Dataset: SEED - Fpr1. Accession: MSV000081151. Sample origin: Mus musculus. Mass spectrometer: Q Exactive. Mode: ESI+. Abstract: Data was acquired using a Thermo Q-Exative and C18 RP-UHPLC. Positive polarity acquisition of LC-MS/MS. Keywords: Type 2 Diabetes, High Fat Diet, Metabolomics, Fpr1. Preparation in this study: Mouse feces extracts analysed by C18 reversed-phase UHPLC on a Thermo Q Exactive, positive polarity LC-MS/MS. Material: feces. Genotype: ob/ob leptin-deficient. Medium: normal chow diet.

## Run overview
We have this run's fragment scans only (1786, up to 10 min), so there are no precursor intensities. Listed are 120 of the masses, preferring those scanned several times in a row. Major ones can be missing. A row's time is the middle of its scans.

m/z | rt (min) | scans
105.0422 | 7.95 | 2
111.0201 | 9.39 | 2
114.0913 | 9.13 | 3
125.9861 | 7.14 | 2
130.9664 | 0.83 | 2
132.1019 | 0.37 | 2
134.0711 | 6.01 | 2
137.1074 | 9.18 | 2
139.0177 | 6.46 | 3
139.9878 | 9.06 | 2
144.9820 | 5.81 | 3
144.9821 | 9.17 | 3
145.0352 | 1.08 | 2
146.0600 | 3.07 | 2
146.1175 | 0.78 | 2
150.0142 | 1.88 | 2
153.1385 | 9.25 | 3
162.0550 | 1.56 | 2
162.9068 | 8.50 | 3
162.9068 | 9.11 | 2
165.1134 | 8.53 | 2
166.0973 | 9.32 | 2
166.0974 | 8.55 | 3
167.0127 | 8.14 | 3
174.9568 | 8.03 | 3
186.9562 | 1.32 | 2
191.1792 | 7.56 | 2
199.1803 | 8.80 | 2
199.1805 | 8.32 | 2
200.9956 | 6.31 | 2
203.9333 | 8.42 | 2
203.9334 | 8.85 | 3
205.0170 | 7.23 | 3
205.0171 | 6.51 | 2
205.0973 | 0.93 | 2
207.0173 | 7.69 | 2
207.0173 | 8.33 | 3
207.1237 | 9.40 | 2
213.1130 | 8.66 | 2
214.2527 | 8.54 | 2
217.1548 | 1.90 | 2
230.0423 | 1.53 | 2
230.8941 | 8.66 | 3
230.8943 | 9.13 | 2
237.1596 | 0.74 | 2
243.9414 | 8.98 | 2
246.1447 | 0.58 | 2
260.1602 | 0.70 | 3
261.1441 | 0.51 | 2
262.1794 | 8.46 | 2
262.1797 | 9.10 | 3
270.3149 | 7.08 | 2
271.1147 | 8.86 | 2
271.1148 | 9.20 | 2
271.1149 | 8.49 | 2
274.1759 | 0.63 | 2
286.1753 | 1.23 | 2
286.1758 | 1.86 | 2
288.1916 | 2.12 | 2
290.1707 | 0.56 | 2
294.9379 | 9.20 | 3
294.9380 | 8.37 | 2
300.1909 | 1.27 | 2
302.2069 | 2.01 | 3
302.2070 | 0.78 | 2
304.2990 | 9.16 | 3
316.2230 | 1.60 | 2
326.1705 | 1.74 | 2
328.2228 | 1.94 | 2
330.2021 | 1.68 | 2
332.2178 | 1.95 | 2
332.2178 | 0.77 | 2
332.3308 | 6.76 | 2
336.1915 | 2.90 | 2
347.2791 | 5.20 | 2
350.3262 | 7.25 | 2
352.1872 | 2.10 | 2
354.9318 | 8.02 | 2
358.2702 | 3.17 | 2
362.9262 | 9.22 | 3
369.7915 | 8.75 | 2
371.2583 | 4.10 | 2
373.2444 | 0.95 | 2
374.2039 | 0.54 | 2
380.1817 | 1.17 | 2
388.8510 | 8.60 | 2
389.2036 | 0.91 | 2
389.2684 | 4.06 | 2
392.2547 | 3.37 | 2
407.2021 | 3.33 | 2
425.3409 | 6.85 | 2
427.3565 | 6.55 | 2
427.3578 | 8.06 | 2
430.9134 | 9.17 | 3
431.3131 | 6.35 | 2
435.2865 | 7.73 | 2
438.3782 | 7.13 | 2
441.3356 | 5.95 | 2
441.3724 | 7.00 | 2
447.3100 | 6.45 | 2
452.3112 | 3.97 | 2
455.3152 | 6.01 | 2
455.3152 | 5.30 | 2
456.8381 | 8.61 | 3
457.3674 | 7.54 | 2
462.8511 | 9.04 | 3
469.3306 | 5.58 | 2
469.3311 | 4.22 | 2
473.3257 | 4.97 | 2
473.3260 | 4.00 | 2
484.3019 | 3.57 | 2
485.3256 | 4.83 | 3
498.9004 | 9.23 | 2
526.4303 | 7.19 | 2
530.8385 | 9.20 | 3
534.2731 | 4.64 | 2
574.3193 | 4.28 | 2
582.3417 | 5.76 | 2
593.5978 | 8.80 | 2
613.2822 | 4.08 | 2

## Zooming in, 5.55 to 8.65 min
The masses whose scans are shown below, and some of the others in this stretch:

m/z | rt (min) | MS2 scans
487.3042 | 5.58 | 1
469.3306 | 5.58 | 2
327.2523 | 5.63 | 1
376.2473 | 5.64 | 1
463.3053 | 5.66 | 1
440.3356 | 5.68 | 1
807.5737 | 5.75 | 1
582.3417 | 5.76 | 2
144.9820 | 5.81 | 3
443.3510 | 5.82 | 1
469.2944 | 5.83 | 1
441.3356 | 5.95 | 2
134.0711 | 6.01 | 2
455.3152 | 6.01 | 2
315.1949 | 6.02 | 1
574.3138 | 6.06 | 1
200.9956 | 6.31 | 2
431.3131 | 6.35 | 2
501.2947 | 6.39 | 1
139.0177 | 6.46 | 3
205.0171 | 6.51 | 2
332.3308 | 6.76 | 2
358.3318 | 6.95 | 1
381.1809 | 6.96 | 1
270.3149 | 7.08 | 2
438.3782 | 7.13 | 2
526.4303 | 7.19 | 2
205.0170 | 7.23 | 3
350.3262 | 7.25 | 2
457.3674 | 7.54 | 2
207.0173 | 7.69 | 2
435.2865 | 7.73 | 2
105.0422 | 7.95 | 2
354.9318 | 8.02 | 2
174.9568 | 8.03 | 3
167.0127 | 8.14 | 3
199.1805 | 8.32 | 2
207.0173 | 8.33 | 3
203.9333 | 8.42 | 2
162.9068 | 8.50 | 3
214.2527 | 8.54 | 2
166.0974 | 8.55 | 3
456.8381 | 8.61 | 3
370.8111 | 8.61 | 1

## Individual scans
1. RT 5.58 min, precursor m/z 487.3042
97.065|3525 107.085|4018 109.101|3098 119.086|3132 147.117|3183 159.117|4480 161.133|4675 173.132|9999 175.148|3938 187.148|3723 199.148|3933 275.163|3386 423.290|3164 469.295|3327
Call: The ion is C29H43O6+. This scan alone may not settle the call. Confidence 0.92.
Peak formulas, by exact mass:
- 97.065 C6H9O+
- 107.085 C8H11+
- 109.101 C8H13+
- 119.086 C9H11+
- 147.117 C11H15+
- 159.117 C12H15+
- 161.133 C12H17+
- 173.132 C13H17+
- 175.148 C13H19+
- 187.148 C14H19+
- 199.148 C15H19+
- 275.163 C17H23O3+
- 423.290 C28H39O3+ (CH2O2 + H2O lost)
- 469.295 C29H41O5+ (H2O lost)

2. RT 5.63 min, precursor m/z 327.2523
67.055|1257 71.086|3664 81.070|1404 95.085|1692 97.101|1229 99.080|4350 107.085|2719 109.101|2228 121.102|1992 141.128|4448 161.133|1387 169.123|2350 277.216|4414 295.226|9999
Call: C19H35O4+; most likely C19H34O4 as [M+H]+. No structure assigned. Confidence 0.95.
Candidates for C19H34O4 [M+H]+, with the chance of each:
- CCCCCC(=O)CCCC(=O)CCCCCCCC(=O)OC (in silico) (12%)
- other (88%)
Peak formulas, by exact mass:
- 67.055 C5H7+
- 71.086 C5H11+
- 81.070 C6H9+
- 95.085 C7H11+
- 97.101 C7H13+
- 99.080 C6H11O+
- 107.085 C8H11+
- 109.101 C8H13+
- 121.102 C9H13+
- 141.128 C9H17O+ (C10H18O3 lost)
- 161.133 C12H17+
- 169.123 C10H17O2+ (C9H18O2 lost)
- 277.216 C18H29O2+
- 295.226 C18H31O3+ (CH4O lost)

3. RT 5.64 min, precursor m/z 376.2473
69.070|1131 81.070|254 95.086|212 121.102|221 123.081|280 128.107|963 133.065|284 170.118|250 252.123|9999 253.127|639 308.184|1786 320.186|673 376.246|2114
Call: The ion is C22H34NO4+. Confidence 0.97.
Peak formulas, by exact mass:
- 69.070 C5H9+
- 128.107 C7H14NO+
- 252.123 C13H18NO4+ (C9H16 lost)
- 320.186 C18H26NO4+ (C4H8 lost)
- 376.246 C22H34NO4+ (precursor)

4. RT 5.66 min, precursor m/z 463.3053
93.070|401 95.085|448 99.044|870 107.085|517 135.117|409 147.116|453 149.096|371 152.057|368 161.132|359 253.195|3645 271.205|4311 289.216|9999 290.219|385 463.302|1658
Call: C27H43O6+; most likely C27H42O6 as [M+H]+. No structure assigned. Confidence 0.92.
Peak formulas, by exact mass:
- 93.070 C7H9+
- 95.085 C7H11+
- 99.044 C5H7O2+
- 107.085 C8H11+
- 135.117 C10H15+
- 147.116 C11H15+
- 253.195 C19H25+
- 271.205 C19H27O+ (C8H16O5 lost)
- 289.216 C19H29O2+ (C8H14O4 lost)
- 463.302 C27H43O6+ (precursor)

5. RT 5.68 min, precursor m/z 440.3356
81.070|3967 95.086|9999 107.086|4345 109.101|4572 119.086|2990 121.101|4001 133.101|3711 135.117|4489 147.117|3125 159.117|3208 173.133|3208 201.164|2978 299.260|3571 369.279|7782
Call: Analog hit: a known compound | CCC1C(O)C2C(CC(O)C3(C)C(C(C)CC(C)C(=O)O)CCC23)C2(C)CCC(O)CC12 | [M+NH4]+ | delta -28.0313 | -C2H4. Likely C25H42O5, observed as [M+NH4]+. The link is tentative.
Peak formulas, by exact mass:
- 81.070 C6H9+
- 95.086 C7H11+
- 107.086 C8H11+
- 109.101 C8H13+
- 119.086 C9H11+
- 121.101 C9H13+
- 133.101 C10H13+
- 135.117 C10H15+
- 147.117 C11H15+
- 159.117 C12H15+
- 173.133 C13H17+
- 201.164 C15H21+
- 369.279 C25H37O2+

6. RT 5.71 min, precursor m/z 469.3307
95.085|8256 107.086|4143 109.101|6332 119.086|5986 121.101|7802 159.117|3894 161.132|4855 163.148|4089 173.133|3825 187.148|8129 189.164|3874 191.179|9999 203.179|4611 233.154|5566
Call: The ion is C30H45O4+. Confidence 1.00.
Peak formulas, by exact mass:
- 95.085 C7H11+
- 107.086 C8H11+
- 109.101 C8H13+
- 119.086 C9H11+
- 121.101 C9H13+
- 159.117 C12H15+
- 161.132 C12H17+
- 163.148 C12H19+
- 173.133 C13H17+
- 187.148 C14H19+
- 189.164 C14H21+
- 191.179 C14H23+
- 203.179 C15H23+
- 233.154 C15H21O2+

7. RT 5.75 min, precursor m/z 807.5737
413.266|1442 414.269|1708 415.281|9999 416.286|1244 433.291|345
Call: The ion is C48H80NaO8+. Confidence 1.00.
Peak formulas, by exact mass:
- 413.266 C24H38NaO4+
- 415.281 C24H40NaO4+

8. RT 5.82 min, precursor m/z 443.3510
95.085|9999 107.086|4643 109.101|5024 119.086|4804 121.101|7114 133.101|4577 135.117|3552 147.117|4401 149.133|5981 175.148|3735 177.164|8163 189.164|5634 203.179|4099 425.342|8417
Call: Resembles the [M+H]+ spectrum of 22-Hydoxy-2-hopen-1-one (CC(C)(O)C1CCC2(C)C1CCC1(C)C2CCC2C3(C)C(=O)C=CC(C)(C)C3CCC21C, m/z 441.3727); the precursor differs by +O -CH2. That gives C29H46O3 ([M+H]+). The formula is firmer than the structure.
Peak formulas, by exact mass:
- 95.085 C7H11+
- 107.086 C8H11+
- 109.101 C8H13+
- 119.086 C9H11+
- 121.101 C9H13+
- 133.101 C10H13+
- 135.117 C10H15+
- 147.117 C11H15+
- 149.133 C11H17+
- 175.148 C13H19+
- 177.164 C13H21+
- 189.164 C14H21+
- 203.179 C15H23+
- 425.342 C29H45O2+ (H2O lost)

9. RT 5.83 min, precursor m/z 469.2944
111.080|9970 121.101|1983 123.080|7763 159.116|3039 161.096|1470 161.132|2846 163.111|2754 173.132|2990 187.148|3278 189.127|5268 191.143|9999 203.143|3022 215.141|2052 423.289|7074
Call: The ion is C29H41O5+. Confidence 0.99.
Peak formulas, by exact mass:
- 111.080 C7H11O+
- 121.101 C9H13+
- 123.080 C8H11O+
- 159.116 C12H15+
- 161.096 C11H13O+
- 161.132 C12H17+
- 163.111 C11H15O+
- 173.132 C13H17+
- 187.148 C14H19+
- 189.127 C13H17O+
- 191.143 C13H19O+
- 203.143 C14H19O+
- 423.289 C28H39O3+ (CH2O2 lost)

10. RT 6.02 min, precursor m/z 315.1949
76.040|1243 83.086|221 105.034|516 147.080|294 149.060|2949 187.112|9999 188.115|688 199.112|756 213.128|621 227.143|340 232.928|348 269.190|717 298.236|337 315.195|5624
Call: [M+H]+ of C20H26O3; best candidate, uncertain: CC(C)c1ccc2c(c1)C(=O)CC1C(C)(C(=O)O)CCCC21C. Confidence 0.67.
Candidates for C20H26O3 [M+H]+, with the chance of each:
- CC(C)c1ccc2c(c1)C(=O)CC1C(C)(C(=O)O)CCCC21C (67%)
- CC(C)c1ccc2c(c1)CC(=O)C1C(C)(C(=O)O)CCCC21C (5%)
- CC(C)c1ccc2c(c1)C(=O)CC1(C)C(C(=O)O)CCCC21C (4%)
- CC(C)c1ccc2c(c1)C(=O)CC1C(C)(OC=O)CCCC21C (3%)
- other (21%)
Peak formulas, by exact mass:
- 105.034 C7H5O+
- 149.060 C9H9O2+ (C11H18O lost)
- 187.112 C13H15O+ (C7H12O2 lost)
- 199.112 C14H15O+ (C6H12O2 lost)
- 213.128 C15H17O+ (C5H10O2 lost)
- 269.190 C19H25O+ (CH2O2 lost)
- 315.195 C20H27O3+ (precursor)

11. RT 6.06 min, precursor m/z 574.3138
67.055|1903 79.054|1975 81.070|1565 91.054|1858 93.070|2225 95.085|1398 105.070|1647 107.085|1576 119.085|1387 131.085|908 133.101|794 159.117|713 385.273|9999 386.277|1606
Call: A weak lead: LPG 22:6, C28H45O9P, [M+NH4]+. Confidence 0.54.
Peak formulas, by exact mass:
- 67.055 C5H7+
- 79.054 C6H7+
- 81.070 C6H9+
- 91.054 C7H7+
- 93.070 C7H9+
- 95.085 C7H11+
- 105.070 C8H9+
- 107.085 C8H11+
- 119.085 C9H11+
- 131.085 C10H11+
- 133.101 C10H13+
- 159.117 C12H15+
- 385.273 C25H37O3+

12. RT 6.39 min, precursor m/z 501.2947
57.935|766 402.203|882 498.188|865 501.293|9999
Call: The ion is C24H47NaO7P+. This ion alone may not settle the call.

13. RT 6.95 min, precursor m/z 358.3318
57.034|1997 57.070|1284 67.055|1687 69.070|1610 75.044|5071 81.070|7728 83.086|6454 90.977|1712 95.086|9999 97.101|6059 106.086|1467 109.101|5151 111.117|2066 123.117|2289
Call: C21H44NO3+; most likely C21H40O3 as [M+NH4]+. No structure assigned. Confidence 0.89.
Peak formulas, by exact mass:
- 57.034 C3H5O+
- 57.070 C4H9+
- 67.055 C5H7+
- 69.070 C5H9+
- 75.044 C3H7O2+
- 81.070 C6H9+
- 83.086 C6H11+
- 95.086 C7H11+
- 97.101 C7H13+
- 109.101 C8H13+
- 111.117 C8H15+
- 123.117 C9H15+

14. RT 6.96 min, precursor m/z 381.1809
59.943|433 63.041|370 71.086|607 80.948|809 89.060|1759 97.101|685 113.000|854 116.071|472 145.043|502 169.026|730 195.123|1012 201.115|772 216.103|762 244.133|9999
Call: Ion formula probably C22H25N2O4+. Confidence 0.55.
Peak formulas, by exact mass:
- 71.086 C5H11+
- 97.101 C7H13+
- 116.071 C5H10NO2+
- 244.133 C15H18NO2+ (C7H7NO2 lost)

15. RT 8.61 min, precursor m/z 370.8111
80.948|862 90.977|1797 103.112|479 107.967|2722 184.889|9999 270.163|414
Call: Likely inorganic or metal-containing ion. Confidence 0.65.

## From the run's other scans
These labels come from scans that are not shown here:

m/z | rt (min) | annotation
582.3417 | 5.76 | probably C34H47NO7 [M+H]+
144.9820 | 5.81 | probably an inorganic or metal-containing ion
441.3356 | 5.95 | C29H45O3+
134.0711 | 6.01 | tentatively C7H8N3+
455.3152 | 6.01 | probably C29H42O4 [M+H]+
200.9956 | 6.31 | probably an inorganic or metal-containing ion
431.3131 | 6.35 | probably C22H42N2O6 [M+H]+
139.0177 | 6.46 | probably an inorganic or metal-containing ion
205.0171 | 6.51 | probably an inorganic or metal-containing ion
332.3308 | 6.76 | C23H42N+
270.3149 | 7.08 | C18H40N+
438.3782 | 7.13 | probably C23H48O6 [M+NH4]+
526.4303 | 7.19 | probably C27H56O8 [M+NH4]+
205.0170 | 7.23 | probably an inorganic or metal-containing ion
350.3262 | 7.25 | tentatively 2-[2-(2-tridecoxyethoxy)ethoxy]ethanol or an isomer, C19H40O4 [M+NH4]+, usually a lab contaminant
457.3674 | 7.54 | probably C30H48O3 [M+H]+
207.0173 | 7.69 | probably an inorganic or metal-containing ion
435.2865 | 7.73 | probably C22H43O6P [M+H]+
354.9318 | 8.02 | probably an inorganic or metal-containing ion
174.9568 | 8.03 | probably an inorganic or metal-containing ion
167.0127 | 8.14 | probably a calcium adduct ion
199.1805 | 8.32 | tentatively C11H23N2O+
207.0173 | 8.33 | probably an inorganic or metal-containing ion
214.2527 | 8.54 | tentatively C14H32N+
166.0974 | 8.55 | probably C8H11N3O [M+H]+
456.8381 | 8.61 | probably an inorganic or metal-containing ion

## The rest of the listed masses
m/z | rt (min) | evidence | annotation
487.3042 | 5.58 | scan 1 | probably C29H43O6+
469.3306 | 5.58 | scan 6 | C30H45O4+
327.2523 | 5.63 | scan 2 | probably C19H34O4 [M+H]+
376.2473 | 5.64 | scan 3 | C22H34NO4+
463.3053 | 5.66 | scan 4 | probably C27H42O6 [M+H]+
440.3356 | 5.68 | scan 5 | probably C25H42O5 [M+NH4]+
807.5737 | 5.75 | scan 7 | C48H80NaO8+
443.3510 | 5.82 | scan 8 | probably C29H46O3 [M+H]+
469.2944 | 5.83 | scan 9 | C29H41O5+
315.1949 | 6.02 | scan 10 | tentatively CC(C)c1ccc2c(c1)C(=O)CC1C(C)(C(=O)O)CCCC21C, C20H26O3 [M+H]+
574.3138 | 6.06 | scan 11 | tentatively LPG 22:6, C28H45O9P [M+NH4]+
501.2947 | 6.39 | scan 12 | probably C24H47NaO7P+
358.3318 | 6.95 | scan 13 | probably C21H40O3 [M+NH4]+
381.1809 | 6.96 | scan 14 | tentatively C22H25N2O4+
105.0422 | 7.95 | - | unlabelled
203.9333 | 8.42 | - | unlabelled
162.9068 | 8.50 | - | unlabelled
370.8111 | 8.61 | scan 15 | probably an inorganic or metal-containing ion